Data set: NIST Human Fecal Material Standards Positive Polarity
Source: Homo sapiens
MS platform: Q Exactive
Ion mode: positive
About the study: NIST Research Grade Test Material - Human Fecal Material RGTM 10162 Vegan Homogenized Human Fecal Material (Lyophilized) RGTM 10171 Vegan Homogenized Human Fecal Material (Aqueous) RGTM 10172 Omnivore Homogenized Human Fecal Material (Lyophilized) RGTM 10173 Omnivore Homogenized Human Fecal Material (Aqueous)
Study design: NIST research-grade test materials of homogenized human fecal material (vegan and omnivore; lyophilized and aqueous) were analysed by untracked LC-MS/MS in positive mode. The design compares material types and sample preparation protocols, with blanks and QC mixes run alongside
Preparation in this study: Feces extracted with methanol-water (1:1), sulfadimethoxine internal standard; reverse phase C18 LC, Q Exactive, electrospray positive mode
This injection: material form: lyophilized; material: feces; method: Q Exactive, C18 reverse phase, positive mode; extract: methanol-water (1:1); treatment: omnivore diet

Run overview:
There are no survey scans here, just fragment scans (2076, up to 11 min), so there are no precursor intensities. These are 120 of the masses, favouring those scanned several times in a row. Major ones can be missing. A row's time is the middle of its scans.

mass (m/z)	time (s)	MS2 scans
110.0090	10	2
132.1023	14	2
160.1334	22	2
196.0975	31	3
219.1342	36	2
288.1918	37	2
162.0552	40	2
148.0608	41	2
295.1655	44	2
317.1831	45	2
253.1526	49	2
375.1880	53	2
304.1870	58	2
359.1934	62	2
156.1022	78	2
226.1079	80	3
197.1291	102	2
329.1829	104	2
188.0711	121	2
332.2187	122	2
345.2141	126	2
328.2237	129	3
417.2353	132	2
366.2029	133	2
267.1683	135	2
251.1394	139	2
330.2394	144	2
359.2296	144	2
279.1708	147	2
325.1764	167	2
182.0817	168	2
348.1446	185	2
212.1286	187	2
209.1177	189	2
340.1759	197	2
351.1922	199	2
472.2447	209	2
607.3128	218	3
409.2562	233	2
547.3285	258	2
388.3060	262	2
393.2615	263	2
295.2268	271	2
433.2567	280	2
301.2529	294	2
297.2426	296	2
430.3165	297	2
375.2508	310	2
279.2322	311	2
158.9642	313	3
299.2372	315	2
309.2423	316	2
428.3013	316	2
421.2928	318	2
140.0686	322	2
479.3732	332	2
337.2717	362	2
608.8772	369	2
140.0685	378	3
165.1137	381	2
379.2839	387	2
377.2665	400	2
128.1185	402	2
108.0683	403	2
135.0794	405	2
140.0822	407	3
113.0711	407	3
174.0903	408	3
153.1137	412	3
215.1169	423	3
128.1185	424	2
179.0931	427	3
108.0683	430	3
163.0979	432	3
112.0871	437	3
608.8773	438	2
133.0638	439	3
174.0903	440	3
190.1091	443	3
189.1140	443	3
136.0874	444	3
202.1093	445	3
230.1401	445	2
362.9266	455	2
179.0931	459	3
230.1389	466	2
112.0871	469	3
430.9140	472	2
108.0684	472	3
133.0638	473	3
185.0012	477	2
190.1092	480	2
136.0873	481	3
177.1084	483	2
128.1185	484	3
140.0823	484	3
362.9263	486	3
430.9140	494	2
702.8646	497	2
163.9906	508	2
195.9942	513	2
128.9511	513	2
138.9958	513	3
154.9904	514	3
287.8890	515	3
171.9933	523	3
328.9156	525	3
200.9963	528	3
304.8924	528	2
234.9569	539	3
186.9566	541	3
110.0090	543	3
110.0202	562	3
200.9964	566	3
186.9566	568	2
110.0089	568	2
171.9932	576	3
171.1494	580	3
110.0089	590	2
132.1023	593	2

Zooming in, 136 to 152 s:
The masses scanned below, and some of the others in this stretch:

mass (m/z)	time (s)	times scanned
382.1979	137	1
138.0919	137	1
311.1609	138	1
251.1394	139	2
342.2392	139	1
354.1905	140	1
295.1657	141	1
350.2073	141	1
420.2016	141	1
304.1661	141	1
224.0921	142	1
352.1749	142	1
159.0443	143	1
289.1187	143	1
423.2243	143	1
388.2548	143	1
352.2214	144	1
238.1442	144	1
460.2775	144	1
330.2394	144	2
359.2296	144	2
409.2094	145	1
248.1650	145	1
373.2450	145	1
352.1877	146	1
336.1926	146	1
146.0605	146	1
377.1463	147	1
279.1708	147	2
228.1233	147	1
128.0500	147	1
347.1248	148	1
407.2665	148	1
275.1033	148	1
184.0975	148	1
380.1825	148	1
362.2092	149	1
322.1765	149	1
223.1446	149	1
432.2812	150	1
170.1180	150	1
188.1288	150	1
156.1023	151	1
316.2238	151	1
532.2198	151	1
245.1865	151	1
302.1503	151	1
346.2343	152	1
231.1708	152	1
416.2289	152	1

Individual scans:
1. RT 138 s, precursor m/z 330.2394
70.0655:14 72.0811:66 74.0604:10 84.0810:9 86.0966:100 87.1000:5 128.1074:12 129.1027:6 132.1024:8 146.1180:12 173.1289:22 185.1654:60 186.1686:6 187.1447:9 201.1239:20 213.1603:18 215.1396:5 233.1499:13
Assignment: Ion C16H32N3O4+, likely [M+H]+ of C16H31N3O4; structure open. Estimated probability 0.95.
Possible structures for C16H31N3O4 [M+H]+ (probability): Leu-Val-Val, CC(C)CC(N)C(=O)NC(C(=O)NC(C(=O)O)C(C)C)C(C)C: 0.11; Ile-Val-Val, CCC(C)C(N)C(=O)NC(C(=O)NC(C(=O)O)C(C)C)C(C)C: 0.05; Val-Ile-Val, CCC(C)C(NC(=O)C(N)C(C)C)C(=O)NC(C(=O)O)C(C)C: 0.05; Val-Leu-Val, CC(C)CC(NC(=O)C(N)C(C)C)C(=O)NC(C(=O)O)C(C)C: 0.03; something else: 0.76
Fragment ions: 70.0655 C4H8N+; 72.0811 C4H10N+; 74.0604 C3H8NO+; 84.0810 C5H10N+; 86.0966 C5H12N+; 128.1074 C7H14NO+; 129.1027 C6H13N2O+; 132.1024 C6H14NO2+ (loss of C10H18N2O2); 146.1180 C7H16NO2+ (loss of C9H16N2O2); 173.1289 C8H17N2O2+ (loss of C8H15NO2); 185.1654 C10H21N2O+ (loss of C6H11NO3); 187.1447 C9H19N2O2+ (loss of C7H13NO2); 201.1239 C9H17N2O3+ (loss of C7H15NO); 213.1603 C11H21N2O2+ (loss of C5H11NO2); 215.1396 C10H19N2O3+ (loss of C6H13NO); 233.1499 C10H21N2O4+ (loss of C6H11N)

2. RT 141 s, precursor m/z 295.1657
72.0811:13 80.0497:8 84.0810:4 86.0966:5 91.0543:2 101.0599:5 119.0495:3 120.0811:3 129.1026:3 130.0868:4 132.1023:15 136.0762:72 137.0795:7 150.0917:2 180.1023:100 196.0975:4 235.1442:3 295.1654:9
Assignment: Tentatively H-Tyr-Leu-OH, CC(C)CC(NC(=O)C(N)Cc1ccc(O)cc1)C(=O)O or a related isomer (C15H22N2O4, [M+H]+). Estimated probability 0.56. Class: Carboxylic acids and derivatives.
Fragment ions: 72.0811 C4H10N+; 80.0497 C5H6N+; 84.0810 C5H10N+; 86.0966 C5H12N+; 101.0599 C5H9O2+ (loss of C10H14N2O2); 132.1023 C6H14NO2+ (loss of C9H9NO2); 136.0762 C8H10NO+ (loss of C7H13NO3); 180.1023 C10H14NO2+ (loss of C5H9NO2); 295.1654 precursor

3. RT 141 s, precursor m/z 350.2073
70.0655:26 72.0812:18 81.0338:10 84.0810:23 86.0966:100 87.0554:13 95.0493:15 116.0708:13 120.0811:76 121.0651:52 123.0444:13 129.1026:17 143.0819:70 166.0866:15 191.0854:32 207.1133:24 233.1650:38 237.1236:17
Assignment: Tentatively Leu-Ala-Phe, CC(C)CC(N)C(=O)NC(C)C(=O)NC(Cc1ccccc1)C(=O)O or a related isomer (C18H27N3O4, [M+H]+). Estimated probability 0.52.
Fragment ions: 70.0655 C4H8N+; 72.0812 C4H10N+; 81.0338 C5H5O+; 84.0810 C5H10N+; 86.0966 C5H12N+; 87.0554 C3H7N2O+; 95.0493 C6H7O+; 116.0708 C5H10NO2+; 120.0811 C8H10N+; 121.0651 C8H9O+; 123.0444 C7H7O2+; 129.1026 C6H13N2O+; 143.0819 C6H11N2O2+; 166.0866 C9H12NO2+ (loss of C9H16N2O2); 191.0854 C15H11+; 207.1133 C11H15N2O2+ (loss of C7H13NO2); 233.1650 C14H21N2O+ (loss of C4H7NO3); 237.1236 C12H17N2O3+ (loss of C6H11NO)

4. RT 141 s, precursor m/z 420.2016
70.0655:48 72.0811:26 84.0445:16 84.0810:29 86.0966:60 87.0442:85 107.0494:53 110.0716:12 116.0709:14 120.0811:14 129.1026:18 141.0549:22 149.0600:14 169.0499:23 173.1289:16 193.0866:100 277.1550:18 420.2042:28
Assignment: Best ion formula, uncertain: C22H30NO7+. Estimated probability 0.53.
Fragment ions: 70.0655 C4H8N+; 72.0811 C4H10N+; 84.0445 C4H6NO+; 84.0810 C5H10N+; 86.0966 C5H12N+; 87.0442 C4H7O2+; 107.0494 C7H7O+; 116.0709 C5H10NO2+; 120.0811 C8H10N+; 141.0549 C7H9O3+; 149.0600 C9H9O2+; 169.0499 C8H9O4+; 193.0866 C11H13O3+; 420.2042 precursor

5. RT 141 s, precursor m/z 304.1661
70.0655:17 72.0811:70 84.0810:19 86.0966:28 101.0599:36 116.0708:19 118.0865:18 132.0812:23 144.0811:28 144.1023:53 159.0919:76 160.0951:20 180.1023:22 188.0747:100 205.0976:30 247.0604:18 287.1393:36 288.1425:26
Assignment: [M+H]+ of C16H21N3O3; probably Val-trp, CC(C)C(N)C(=O)NC(Cc1c[nH]c2ccccc12)C(=O)O or a near isomer. Estimated probability 0.71. Class: Carboxylic acids and derivatives.
Fragment ions: 70.0655 C4H8N+; 72.0811 C4H10N+; 84.0810 C5H10N+; 86.0966 C5H12N+; 101.0599 C5H9O2+; 116.0708 C5H10NO2+ (loss of C11H12N2O); 118.0865 C5H12NO2+ (loss of C11H10N2O); 132.0812 C9H10N+ (loss of C7H12N2O3); 144.0811 C10H10N+ (loss of C6H12N2O3); 144.1023 C7H14NO2+ (loss of C9H8N2O); 159.0919 C10H11N2+ (loss of C6H11NO3); 180.1023 C10H14NO2+ (loss of C6H8N2O); 205.0976 C11H13N2O2+ (loss of C5H9NO); 287.1393 C16H19N2O3+ (loss of NH3)

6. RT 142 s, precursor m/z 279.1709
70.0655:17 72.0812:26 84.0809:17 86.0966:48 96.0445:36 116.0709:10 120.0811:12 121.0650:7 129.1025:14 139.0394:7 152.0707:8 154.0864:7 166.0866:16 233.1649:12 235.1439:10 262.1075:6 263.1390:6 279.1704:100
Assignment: Tentatively H-Leu-Phe-OH, CC(C)CC(N)C(=O)NC(Cc1ccccc1)C(=O)O or a related isomer (C15H22N2O3, [M+H]+). Estimated probability 0.56. Class: Carboxylic acids and derivatives.
Possible structures for C15H22N2O3 [M+H]+ (probability): H-Leu-Phe-OH, CC(C)CC(N)C(=O)NC(Cc1ccccc1)C(=O)O: 0.25; H-Ile-Phe, CCC(C)C(N)C(=O)NC(Cc1ccccc1)C(=O)O: 0.08; something else: 0.67
Fragment ions: 70.0655 C4H8N+; 72.0812 C4H10N+; 84.0809 C5H10N+ (loss of C10H13NO3); 86.0966 C5H12N+ (loss of C10H11NO3); 96.0445 C5H6NO+ (loss of C10H17NO2); 116.0709 C5H10NO2+ (loss of C10H13NO); 120.0811 C8H10N+ (loss of C7H13NO3); 121.0650 C8H9O+ (loss of C7H14N2O2); 129.1025 C6H13N2O+ (loss of C9H10O2); 139.0394 C7H7O3+ (loss of C8H16N2); 152.0707 C8H10NO2+ (loss of C7H13NO); 154.0864 C8H12NO2+ (loss of C7H11NO); 166.0866 C9H12NO2+ (loss of C6H11NO); 233.1649 C14H21N2O+ (loss of CH2O2); 235.1439 C13H19N2O2+ (loss of C2H4O); 263.1390 C14H19N2O3+ (loss of CH4); 279.1704 precursor

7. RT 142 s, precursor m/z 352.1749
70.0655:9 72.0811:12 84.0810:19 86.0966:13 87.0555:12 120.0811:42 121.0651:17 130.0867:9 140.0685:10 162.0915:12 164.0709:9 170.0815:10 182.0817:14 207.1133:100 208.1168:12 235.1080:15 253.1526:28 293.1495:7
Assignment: Best ion formula, uncertain: C18H26NO6+.

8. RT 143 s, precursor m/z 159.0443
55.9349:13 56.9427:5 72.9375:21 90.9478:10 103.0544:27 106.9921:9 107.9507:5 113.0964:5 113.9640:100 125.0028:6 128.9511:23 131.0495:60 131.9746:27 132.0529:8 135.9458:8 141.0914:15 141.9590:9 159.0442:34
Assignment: Best ion formula, uncertain: C10H7O2+. Possibly formed in the source. Much of the strong signal is not assigned to this ion.

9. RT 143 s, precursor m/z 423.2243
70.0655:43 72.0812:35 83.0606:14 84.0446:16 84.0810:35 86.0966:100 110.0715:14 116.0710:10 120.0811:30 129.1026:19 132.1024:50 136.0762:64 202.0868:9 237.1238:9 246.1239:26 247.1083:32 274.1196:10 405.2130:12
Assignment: Ion C20H31N4O6+, likely [M+H]+ of C20H30N4O6; structure open. Estimated probability 0.98. Class: Polypeptides.
Possible structures for C20H30N4O6 [M+H]+ (probability): Gln-Tyr-Leu, CC(C)CC(NC(=O)C(Cc1ccc(O)cc1)NC(=O)C(N)CCC(N)=O)C(=O)O: 0.17; Gln-Tyr-Ile, CCC(C)C(NC(=O)C(Cc1ccc(O)cc1)NC(=O)C(N)CCC(N)=O)C(=O)O: 0.14; something else: 0.69
Fragment ions: 70.0655 C4H8N+; 72.0812 C4H10N+; 83.0606 C4H7N2+; 84.0446 C4H6NO+; 84.0810 C5H10N+; 86.0966 C5H12N+; 110.0715 C5H8N3+; 116.0710 C5H10NO2+; 120.0811 C8H10N+; 129.1026 C6H13N2O+; 132.1024 C6H14NO2+; 136.0762 C8H10NO+; 202.0868 C12H12NO2+; 237.1238 C12H17N2O3+ (loss of C8H14N2O3); 246.1239 C13H16N3O2+ (loss of C7H15NO4); 247.1083 C13H15N2O3+ (loss of C7H16N2O3); 274.1196 C14H16N3O3+ (loss of C6H15NO3); 405.2130 C20H29N4O5+ (loss of H2O)

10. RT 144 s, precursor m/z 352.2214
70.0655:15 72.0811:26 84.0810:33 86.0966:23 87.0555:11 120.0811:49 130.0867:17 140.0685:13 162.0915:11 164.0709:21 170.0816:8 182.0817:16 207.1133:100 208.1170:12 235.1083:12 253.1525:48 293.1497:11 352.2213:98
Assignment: Comes out with scan 1, and the two masses fit one molecule, C16H31N3O4, as [M+H]+ there and [M+Na]+ here. That would make the ion C16H31N3NaO4+.
Fragment ions: 70.0655 C4H8N+; 72.0811 C4H10N+; 84.0810 C5H10N+; 86.0966 C5H12N+; 87.0555 C3H7N2O+; 120.0811 C8H10N+; 130.0867 C6H12NO2+; 140.0685 C5H11NNaO2+; 162.0915 C10H12NO+; 164.0709 C9H10NO2+; 170.0816 C8H12NO3+ (loss of C8H19N2NaO); 182.0817 C9H12NO3+; 253.1525 C11H22N2NaO3+ (loss of C5H9NO); 352.2213 precursor

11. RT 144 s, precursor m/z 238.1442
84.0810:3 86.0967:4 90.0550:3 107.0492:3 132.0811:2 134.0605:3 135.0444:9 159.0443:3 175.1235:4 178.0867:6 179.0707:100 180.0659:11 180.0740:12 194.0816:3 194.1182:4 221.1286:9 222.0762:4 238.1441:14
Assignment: Ion C13H20NO3+, likely [M]+ of C13H20NO3; structure open. Estimated probability 0.76.
Fragment ions: 135.0444 C8H7O2+ (loss of C5H13NO); 178.0867 C10H12NO2+ (loss of C3H8O); 179.0707 C10H11O3+ (loss of C3H9N); 180.0659 C9H10NO3+ (loss of C4H10); 238.1441 precursor

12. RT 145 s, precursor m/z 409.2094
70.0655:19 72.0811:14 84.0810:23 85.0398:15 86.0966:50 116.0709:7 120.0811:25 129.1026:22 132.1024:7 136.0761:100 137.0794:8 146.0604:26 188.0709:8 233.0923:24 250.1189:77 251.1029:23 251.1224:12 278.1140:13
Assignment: Ion C19H29N4O6+, likely [M+H]+ of C19H28N4O6; structure open. Estimated probability 1.00. Class: Polypeptides.
Possible structures for C19H28N4O6 [M+H]+ (probability): Asn-Tyr-Ile, CCC(C)C(NC(=O)C(Cc1ccc(O)cc1)NC(=O)C(N)CC(N)=O)C(=O)O: 0.10; Asn-Tyr-Leu, CC(C)CC(NC(=O)C(Cc1ccc(O)cc1)NC(=O)C(N)CC(N)=O)C(=O)O: 0.07; something else: 0.83
Fragment ions: 70.0655 C4H8N+; 72.0811 C4H10N+; 84.0810 C5H10N+; 85.0398 C3H5N2O+; 86.0966 C5H12N+; 116.0709 C5H10NO2+; 120.0811 C8H10N+; 129.1026 C6H13N2O+; 132.1024 C6H14NO2+; 136.0761 C8H10NO+; 146.0604 C9H8NO+; 188.0709 C11H10NO2+; 233.0923 C12H13N2O3+ (loss of C7H16N2O3); 250.1189 C12H16N3O3+ (loss of C7H13NO3); 251.1029 C12H15N2O4+ (loss of C7H14N2O2); 278.1140 C13H16N3O4+ (loss of C6H13NO2)

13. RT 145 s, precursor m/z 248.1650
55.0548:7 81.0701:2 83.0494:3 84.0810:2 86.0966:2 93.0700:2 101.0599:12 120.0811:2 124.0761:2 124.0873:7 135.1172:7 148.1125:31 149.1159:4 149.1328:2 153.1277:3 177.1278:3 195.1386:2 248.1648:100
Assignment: Best ion formula, uncertain: C15H22NO2+. Estimated probability 0.88.
Fragment ions: 55.0548 C4H7+ (loss of C11H15NO2); 81.0701 C6H9+ (loss of C9H13NO2); 83.0494 C5H7O+ (loss of C10H15NO); 84.0810 C5H10N+ (loss of C10H12O2); 86.0966 C5H12N+ (loss of C10H10O2); 93.0700 C7H9+ (loss of C8H13NO2); 101.0599 C5H9O2+ (loss of C10H13N); 120.0811 C8H10N+ (loss of C7H12O2); 124.0761 C7H10NO+ (loss of C8H12O); 135.1172 C10H15+ (loss of C5H7NO2); 148.1125 C10H14N+ (loss of C5H8O2); 149.1328 C11H17+ (loss of C4H5NO2); 153.1277 C10H17O+ (loss of C5H5NO); 177.1278 C12H17O+ (loss of C3H5NO); 195.1386 C12H19O2+ (loss of C3H3N); 248.1648 precursor

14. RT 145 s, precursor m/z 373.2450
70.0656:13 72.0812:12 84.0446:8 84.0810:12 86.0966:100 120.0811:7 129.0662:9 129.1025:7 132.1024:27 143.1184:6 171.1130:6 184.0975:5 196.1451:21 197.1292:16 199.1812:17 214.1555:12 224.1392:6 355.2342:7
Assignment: Ion C17H33N4O5+, likely [M+H]+ of C17H32N4O5; structure open. Estimated probability 0.96.
Possible structures for C17H32N4O5 [M+H]+ (probability): Gln-Ile-Leu, CCC(C)C(NC(=O)C(N)CCC(N)=O)C(=O)NC(CC(C)C)C(=O)O: 0.08; Gln-Leu-Ile, CCC(C)C(NC(=O)C(CC(C)C)NC(=O)C(N)CCC(N)=O)C(=O)O: 0.05; Gln-Leu-Leu, CC(C)CC(NC(=O)C(CC(C)C)NC(=O)C(N)CCC(N)=O)C(=O)O: 0.05; something else: 0.82
Fragment ions: 70.0656 C4H8N+; 72.0812 C4H10N+; 84.0446 C4H6NO+; 84.0810 C5H10N+; 86.0966 C5H12N+; 120.0811 C8H10N+; 129.0662 C5H9N2O2+; 129.1025 C6H13N2O+; 132.1024 C6H14NO2+; 143.1184 C7H15N2O+; 171.1130 C8H15N2O2+; 184.0975 C9H14NO3+ (loss of C8H19N3O2); 196.1451 C10H18N3O+ (loss of C7H15NO4); 197.1292 C10H17N2O2+ (loss of C7H16N2O3); 199.1812 C11H23N2O+ (loss of C6H10N2O4); 214.1555 C10H20N3O2+ (loss of C7H13NO3); 224.1392 C11H18N3O2+ (loss of C6H15NO3); 355.2342 C17H31N4O4+ (loss of H2O)

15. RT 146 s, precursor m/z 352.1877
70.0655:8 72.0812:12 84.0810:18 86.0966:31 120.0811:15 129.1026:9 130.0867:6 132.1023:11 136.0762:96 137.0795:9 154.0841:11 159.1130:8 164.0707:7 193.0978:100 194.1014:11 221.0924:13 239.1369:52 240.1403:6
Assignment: Ion C17H26N3O5+, likely [M+H]+ of C17H25N3O5; structure open. Estimated probability 0.81.
Fragment ions: 70.0655 C4H8N+; 72.0812 C4H10N+; 84.0810 C5H10N+; 86.0966 C5H12N+; 120.0811 C8H10N+; 129.1026 C6H13N2O+; 130.0867 C6H12NO2+; 132.1023 C6H14NO2+; 136.0762 C8H10NO+; 159.1130 C7H15N2O2+ (loss of C10H11NO3); 164.0707 C9H10NO2+ (loss of C8H16N2O3); 193.0978 C10H13N2O2+ (loss of C7H13NO3); 221.0924 C11H13N2O3+ (loss of C6H13NO2)

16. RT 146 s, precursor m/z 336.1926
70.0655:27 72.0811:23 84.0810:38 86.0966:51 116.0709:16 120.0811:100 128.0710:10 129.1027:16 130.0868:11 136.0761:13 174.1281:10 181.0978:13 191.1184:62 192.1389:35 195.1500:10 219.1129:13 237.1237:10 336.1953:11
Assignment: Tentatively Ala-Phe-Val, CC(N)C(=O)NC(Cc1ccccc1)C(=O)NC(C(=O)O)C(C)C or a related isomer (C17H25N3O4, [M+H]+). Estimated probability 0.52.
Fragment ions: 70.0655 C4H8N+; 72.0811 C4H10N+; 84.0810 C5H10N+; 86.0966 C5H12N+; 116.0709 C5H10NO2+; 120.0811 C8H10N+; 128.0710 C6H10NO2+; 129.1027 C6H13N2O+; 130.0868 C6H12NO2+; 136.0761 C8H10NO+; 174.1281 C12H16N+ (loss of C5H10N2O4); 181.0978 C9H13N2O2+ (loss of C8H13NO2); 191.1184 C11H15N2O+ (loss of C6H11NO3); 192.1389 C12H18NO+ (loss of C5H8N2O3); 195.1500 C11H19N2O+ (loss of C6H7NO3); 219.1129 C12H15N2O2+ (loss of C5H11NO2); 237.1237 C12H17N2O3+ (loss of C5H9NO); 336.1953 precursor

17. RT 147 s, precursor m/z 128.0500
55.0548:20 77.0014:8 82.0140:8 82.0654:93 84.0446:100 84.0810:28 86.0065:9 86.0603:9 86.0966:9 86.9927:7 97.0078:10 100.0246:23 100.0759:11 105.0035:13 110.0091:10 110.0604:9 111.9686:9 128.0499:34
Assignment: No annotation.

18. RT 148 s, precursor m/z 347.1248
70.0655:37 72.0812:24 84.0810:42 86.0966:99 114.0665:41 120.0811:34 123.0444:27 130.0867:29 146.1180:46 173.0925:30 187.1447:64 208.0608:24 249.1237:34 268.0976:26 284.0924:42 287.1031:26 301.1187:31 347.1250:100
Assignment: Candidate ion formulas, none certain: C17H19N2O6+ 0.75. The first would be C17H18N2O6 as [M+H]+. If C17H19N2O6+: peaks explained: 301.1187 C16H17N2O4+, 287.1031 C15H15N2O4+, 284.0924 C16H14NO4+, 268.0976 C16H14NO3+, 249.1237 C13H17N2O3+, 208.0608 C10H10NO4+, 173.0925 C7H13N2O3+, 130.0867 C6H12NO2+, 123.0444 C7H7O2+, 120.0811 C8H10N+, 86.0966 C5H12N+, 84.0810 C5H10N+, 72.0812 C4H10N+, 70.0655 C4H8N+. Precursor loses CH2O2 to 301.1187, C2H4O2 to 287.1031.

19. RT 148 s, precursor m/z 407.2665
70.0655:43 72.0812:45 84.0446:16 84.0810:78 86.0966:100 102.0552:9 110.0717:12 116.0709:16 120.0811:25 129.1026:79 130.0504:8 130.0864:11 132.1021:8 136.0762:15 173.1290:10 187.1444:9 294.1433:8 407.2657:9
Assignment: Ion C21H35N4O4+, likely [M+H]+ of C21H34N4O4; structure open. Estimated probability 0.94. Class: Polypeptides.
Possible structures for C21H34N4O4 [M+H]+ (probability): Lys-Leu-Phe, CC(C)CC(NC(=O)C(N)CCCCN)C(=O)NC(Cc1ccccc1)C(=O)O: 0.17; Lys-Ile-Phe, CCC(C)C(NC(=O)C(N)CCCCN)C(=O)NC(Cc1ccccc1)C(=O)O: 0.12; Leu-Lys-Phe, CC(C)CC(N)C(=O)NC(CCCCN)C(=O)NC(Cc1ccccc1)C(=O)O: 0.05; something else: 0.66
Fragment ions: 70.0655 C4H8N+; 72.0812 C4H10N+; 84.0446 C4H6NO+; 84.0810 C5H10N+; 86.0966 C5H12N+; 102.0552 C4H8NO2+; 110.0717 C5H8N3+; 116.0709 C5H10NO2+; 120.0811 C8H10N+; 129.1026 C6H13N2O+; 130.0504 C5H8NO3+; 130.0864 C6H12NO2+; 132.1021 C6H14NO2+; 136.0762 C8H10NO+; 173.1290 C8H17N2O2+; 187.1444 C9H19N2O2+; 407.2657 precursor

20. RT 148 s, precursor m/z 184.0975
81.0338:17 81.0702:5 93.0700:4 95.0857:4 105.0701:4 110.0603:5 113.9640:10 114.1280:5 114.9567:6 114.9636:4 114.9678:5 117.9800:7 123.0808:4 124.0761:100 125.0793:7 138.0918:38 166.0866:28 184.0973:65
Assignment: Ion C9H14NO3+, likely [M+H]+ of C9H13NO3; structure open. Estimated probability 0.87.
Possible structures for C9H13NO3 [M+H]+ (probability): CC1(C)OC(=O)C2C(=O)NCCC21: 0.07; O=C(O)CC12CCCN1C(=O)CC2 (in silico): 0.04; something else: 0.89
Fragment ions: 81.0338 C5H5O+ (loss of C4H9NO2); 81.0702 C6H9+ (loss of C3H5NO3); 93.0700 C7H9+ (loss of C2H5NO3); 105.0701 C8H9+ (loss of CH5NO3); 110.0603 C6H8NO+ (loss of C3H6O2); 124.0761 C7H10NO+ (loss of C2H4O2); 138.0918 C8H12NO+ (loss of CH2O2); 166.0866 C9H12NO2+ (loss of H2O); 184.0973 precursor

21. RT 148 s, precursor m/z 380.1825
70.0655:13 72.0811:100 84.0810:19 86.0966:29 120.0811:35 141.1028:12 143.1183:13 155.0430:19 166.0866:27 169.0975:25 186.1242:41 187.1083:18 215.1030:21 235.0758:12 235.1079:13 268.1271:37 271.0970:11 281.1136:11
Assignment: Tentatively Asp-Val-Phe, CC(C)C(NC(=O)C(N)CC(=O)O)C(=O)NC(Cc1ccccc1)C(=O)O or a related isomer (C18H25N3O6, [M+H]+). Estimated probability 0.52. Class: Polypeptides.
Fragment ions: 70.0655 C4H8N+; 72.0811 C4H10N+; 84.0810 C5H10N+; 86.0966 C5H12N+; 120.0811 C8H10N+; 141.1028 C7H13N2O+; 143.1183 C7H15N2O+; 166.0866 C9H12NO2+; 169.0975 C8H13N2O2+; 186.1242 C8H16N3O2+ (loss of C10H10O4); 187.1083 C8H15N2O3+ (loss of C10H11NO3); 215.1030 C9H15N2O4+ (loss of C9H11NO2); 235.0758 C16H11O2+; 235.1079 C12H15N2O3+ (loss of C6H11NO3); 271.0970 C16H15O4+; 281.1136 C13H17N2O5+ (loss of C5H9NO)

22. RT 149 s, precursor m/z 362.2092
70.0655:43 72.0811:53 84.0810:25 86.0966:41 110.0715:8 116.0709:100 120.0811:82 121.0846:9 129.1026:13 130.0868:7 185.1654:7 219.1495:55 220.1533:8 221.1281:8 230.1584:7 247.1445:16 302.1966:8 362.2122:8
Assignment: Tentatively Val-Phe-Pro, CC(C)C(N)C(=O)NC(Cc1ccccc1)C(=O)N1CCCC1C(=O)O or a related isomer (C19H27N3O4, [M+H]+). Estimated probability 0.51. Class: Carboxylic acids and derivatives.
Possible structures for C19H27N3O4 [M+H]+ (probability): Val-Phe-Pro, CC(C)C(N)C(=O)NC(Cc1ccccc1)C(=O)N1CCCC1C(=O)O: 0.43; something else: 0.57
Fragment ions: 70.0655 C4H8N+; 72.0811 C4H10N+; 84.0810 C5H10N+; 86.0966 C5H12N+; 110.0715 C5H8N3+; 116.0709 C5H10NO2+; 120.0811 C8H10N+; 129.1026 C6H13N2O+; 130.0868 C6H12NO2+; 185.1654 C10H21N2O+ (loss of C9H7NO3); 219.1495 C13H19N2O+ (loss of C6H9NO3); 221.1281 C12H17N2O2+ (loss of C7H11NO2); 247.1445 C14H19N2O2+ (loss of C5H9NO2); 362.2122 precursor

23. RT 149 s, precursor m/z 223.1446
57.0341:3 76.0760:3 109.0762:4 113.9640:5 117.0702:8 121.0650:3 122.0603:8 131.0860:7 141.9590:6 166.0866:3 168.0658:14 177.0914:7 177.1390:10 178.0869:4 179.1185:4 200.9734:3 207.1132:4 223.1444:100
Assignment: Best ion formula, uncertain: C12H19N2O2+. Estimated probability 0.66.
Possible structures for C12H18N2O2 [M+H]+ (probability): Miotine, CNC(=O)Oc1cccc(C(C)N(C)C)c1: 0.25; something else: 0.75
Fragment ions: 57.0341 C3H5O+ (loss of C9H14N2O); 76.0760 C3H10NO+ (loss of C9H9NO); 109.0762 C6H9N2+ (loss of C6H10O2); 117.0702 C9H9+ (loss of C3H10N2O2); 121.0650 C8H9O+ (loss of C4H10N2O); 122.0603 C7H8NO+ (loss of C5H11NO); 131.0860 C10H11+ (loss of C2H8N2O2); 166.0866 C9H12NO2+ (loss of C3H7N); 177.0914 C11H13O2+ (loss of CH6N2); 177.1390 C11H17N2+ (loss of CH2O2); 178.0869 C10H12NO2+ (loss of C2H7N); 179.1185 C10H15N2O+ (loss of C2H4O); 207.1132 C11H15N2O2+ (loss of CH4); 223.1444 precursor

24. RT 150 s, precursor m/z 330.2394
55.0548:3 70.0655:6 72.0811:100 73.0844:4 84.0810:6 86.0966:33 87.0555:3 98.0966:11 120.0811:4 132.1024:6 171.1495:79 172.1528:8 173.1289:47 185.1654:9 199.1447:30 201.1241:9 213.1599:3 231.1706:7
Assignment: Ion C16H32N3O4+, likely [M+H]+ of C16H31N3O4; structure open. Estimated probability 0.95.
Possible structures for C16H31N3O4 [M+H]+ (probability): Val-Val-Leu, CC(C)CC(NC(=O)C(NC(=O)C(N)C(C)C)C(C)C)C(=O)O: 0.29; Val-Val-Ile, CCC(C)C(NC(=O)C(NC(=O)C(N)C(C)C)C(C)C)C(=O)O: 0.18; something else: 0.53
Fragment ions: 70.0655 C4H8N+; 72.0811 C4H10N+; 84.0810 C5H10N+; 86.0966 C5H12N+; 98.0966 C6H12N+; 132.1024 C6H14NO2+ (loss of C10H18N2O2); 171.1495 C9H19N2O+ (loss of C7H13NO3); 173.1289 C8H17N2O2+ (loss of C8H15NO2); 185.1654 C10H21N2O+ (loss of C6H11NO3); 199.1447 C10H19N2O2+ (loss of C6H13NO2); 201.1241 C9H17N2O3+ (loss of C7H15NO); 231.1706 C11H23N2O3+ (loss of C5H9NO)

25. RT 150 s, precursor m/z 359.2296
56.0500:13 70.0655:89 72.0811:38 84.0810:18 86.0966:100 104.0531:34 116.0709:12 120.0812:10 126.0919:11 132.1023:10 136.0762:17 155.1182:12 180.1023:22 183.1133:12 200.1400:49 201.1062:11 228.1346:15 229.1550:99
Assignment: Tentatively Asn-Leu-Ile, CCC(C)C(NC(=O)C(CC(C)C)NC(=O)C(N)CC(N)=O)C(=O)O or a related isomer (C16H30N4O5, [M+H]+). Estimated probability 0.51. Class: Polypeptides.
Fragment ions: 56.0500 C3H6N+; 70.0655 C4H8N+; 72.0811 C4H10N+; 84.0810 C5H10N+; 86.0966 C5H12N+; 116.0709 C5H10NO2+; 120.0812 C8H10N+; 126.0919 C7H12NO+; 132.1023 C6H14NO2+; 136.0762 C8H10NO+; 155.1182 C8H15N2O+; 180.1023 C10H14NO2+ (loss of C6H17N3O3); 183.1133 C9H15N2O2+ (loss of C7H16N2O3); 200.1400 C9H18N3O2+ (loss of C7H13NO3); 228.1346 C10H18N3O3+ (loss of C6H13NO2); 229.1550 C11H21N2O3+ (loss of C5H10N2O2)

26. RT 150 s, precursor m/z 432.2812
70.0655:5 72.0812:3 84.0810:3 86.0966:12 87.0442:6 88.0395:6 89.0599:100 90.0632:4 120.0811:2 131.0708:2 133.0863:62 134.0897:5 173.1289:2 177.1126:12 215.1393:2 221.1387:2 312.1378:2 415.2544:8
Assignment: [M+NH4]+ of C18H38O10, probably Nonaethylene glycol, OCCOCCOCCOCCOCCOCCOCCOCCOCCO. Estimated probability 0.86. Class: Organooxygen compounds.
Possible structures for C18H38O10 [M+NH4]+ (probability): Nonaethylene glycol, OCCOCCOCCOCCOCCOCCOCCOCCOCCO: 0.86; something else: 0.14
Fragment ions: 87.0442 C4H7O2+; 89.0599 C4H9O2+ from *CCOCCO; 133.0863 C6H13O3+ from *CCOCCOCCO; 177.1126 C8H17O4+ from *CCOCCOCCOCCO; 415.2544 C18H39O10+ (loss of NH3)

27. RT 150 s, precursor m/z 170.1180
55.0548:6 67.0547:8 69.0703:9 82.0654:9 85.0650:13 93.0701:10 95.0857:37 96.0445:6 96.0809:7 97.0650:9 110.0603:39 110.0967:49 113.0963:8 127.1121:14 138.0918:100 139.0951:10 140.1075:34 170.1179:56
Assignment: Ion C9H16NO2+, likely [M+H]+ of C9H15NO2; structure open. Estimated probability 0.84.
Fragment ions: 55.0548 C4H7+ (loss of C5H9NO2); 67.0547 C5H7+ (loss of C4H9NO2); 69.0703 C5H9+ (loss of C4H7NO2); 82.0654 C5H8N+ (loss of C4H8O2); 85.0650 C5H9O+ (loss of C4H7NO); 93.0701 C7H9+ (loss of C2H7NO2); 95.0857 C7H11+ (loss of C2H5NO2); 96.0445 C5H6NO+ (loss of C4H10O); 96.0809 C6H10N+ (loss of C3H6O2); 97.0650 C6H9O+ (loss of C3H7NO); 110.0603 C6H8NO+ (loss of C3H8O); 110.0967 C7H12N+ (loss of C2H4O2); 113.0963 C7H13O+ (loss of C2H3NO); 127.1121 C8H15O+ (loss of HNCO); 138.0918 C8H12NO+ (loss of CH4O); 140.1075 C8H14NO+ (loss of CH2O); 170.1179 precursor

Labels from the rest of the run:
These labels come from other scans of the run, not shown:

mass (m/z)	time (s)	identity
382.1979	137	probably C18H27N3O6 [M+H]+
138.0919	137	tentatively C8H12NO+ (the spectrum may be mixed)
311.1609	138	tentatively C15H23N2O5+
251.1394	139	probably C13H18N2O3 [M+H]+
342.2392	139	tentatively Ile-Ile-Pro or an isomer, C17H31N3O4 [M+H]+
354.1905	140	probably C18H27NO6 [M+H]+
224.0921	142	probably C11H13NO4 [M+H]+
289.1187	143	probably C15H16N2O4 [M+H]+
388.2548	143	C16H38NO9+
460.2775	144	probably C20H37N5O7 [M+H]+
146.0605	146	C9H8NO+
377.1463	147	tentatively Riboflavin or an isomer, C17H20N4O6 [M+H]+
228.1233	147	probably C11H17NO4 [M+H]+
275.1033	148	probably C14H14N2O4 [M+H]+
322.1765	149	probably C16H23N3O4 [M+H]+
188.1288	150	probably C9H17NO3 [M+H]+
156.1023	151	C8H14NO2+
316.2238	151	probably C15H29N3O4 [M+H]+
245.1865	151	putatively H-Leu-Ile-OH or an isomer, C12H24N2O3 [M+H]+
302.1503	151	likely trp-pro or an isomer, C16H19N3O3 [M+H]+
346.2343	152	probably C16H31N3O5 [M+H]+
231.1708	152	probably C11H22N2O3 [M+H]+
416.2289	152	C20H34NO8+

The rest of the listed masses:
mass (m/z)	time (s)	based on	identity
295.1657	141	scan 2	tentatively H-Tyr-Leu-OH or an isomer, C15H22N2O4 [M+H]+
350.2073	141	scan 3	tentatively Leu-Ala-Phe or an isomer, C18H27N3O4 [M+H]+
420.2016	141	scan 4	tentatively C22H30NO7+
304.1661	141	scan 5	likely Val-trp or an isomer, C16H21N3O3 [M+H]+
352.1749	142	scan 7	tentatively C18H26NO6+
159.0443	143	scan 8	tentatively C10H7O2+ (the spectrum may be mixed)
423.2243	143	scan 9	probably C20H30N4O6 [M+H]+
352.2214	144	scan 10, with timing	probably [M+Na]+ of the molecule that gives 330.2394 (C16H31N3O4)
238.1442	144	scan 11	probably C13H20NO3 [M]+
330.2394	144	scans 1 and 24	probably C16H31N3O4 [M+H]+
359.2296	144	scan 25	tentatively Asn-Leu-Ile or an isomer, C16H30N4O5 [M+H]+
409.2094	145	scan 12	probably C19H28N4O6 [M+H]+
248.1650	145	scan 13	tentatively C15H22NO2+
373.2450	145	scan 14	probably C17H32N4O5 [M+H]+
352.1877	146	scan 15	probably C17H25N3O5 [M+H]+
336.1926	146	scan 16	tentatively Ala-Phe-Val or an isomer, C17H25N3O4 [M+H]+
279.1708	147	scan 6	tentatively H-Leu-Phe-OH or an isomer, C15H22N2O3 [M+H]+
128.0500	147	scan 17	unknown
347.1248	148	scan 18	unknown
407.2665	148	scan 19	probably C21H34N4O4 [M+H]+
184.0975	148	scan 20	probably C9H13NO3 [M+H]+
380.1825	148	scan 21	tentatively Asp-Val-Phe or an isomer, C18H25N3O6 [M+H]+
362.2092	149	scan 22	tentatively Val-Phe-Pro or an isomer, C19H27N3O4 [M+H]+
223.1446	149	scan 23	tentatively C12H19N2O2+
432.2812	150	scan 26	likely Nonaethylene glycol, C18H38O10 [M+NH4]+, usually a lab contaminant
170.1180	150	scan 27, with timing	probably [M+H-H2O]+ of the molecule that gives 188.1288 (C9H17NO3)
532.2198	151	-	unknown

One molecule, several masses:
- At 144 s, 2 masses probably come from one molecule, C16H31N3O4: 330.2394 [M+H]+ and 352.2214 [M+Na]+.
- At 150 s, 2 masses probably come from one molecule, C9H17NO3: 188.1288 [M+H]+ and 170.1180 [M+H-H2O]+.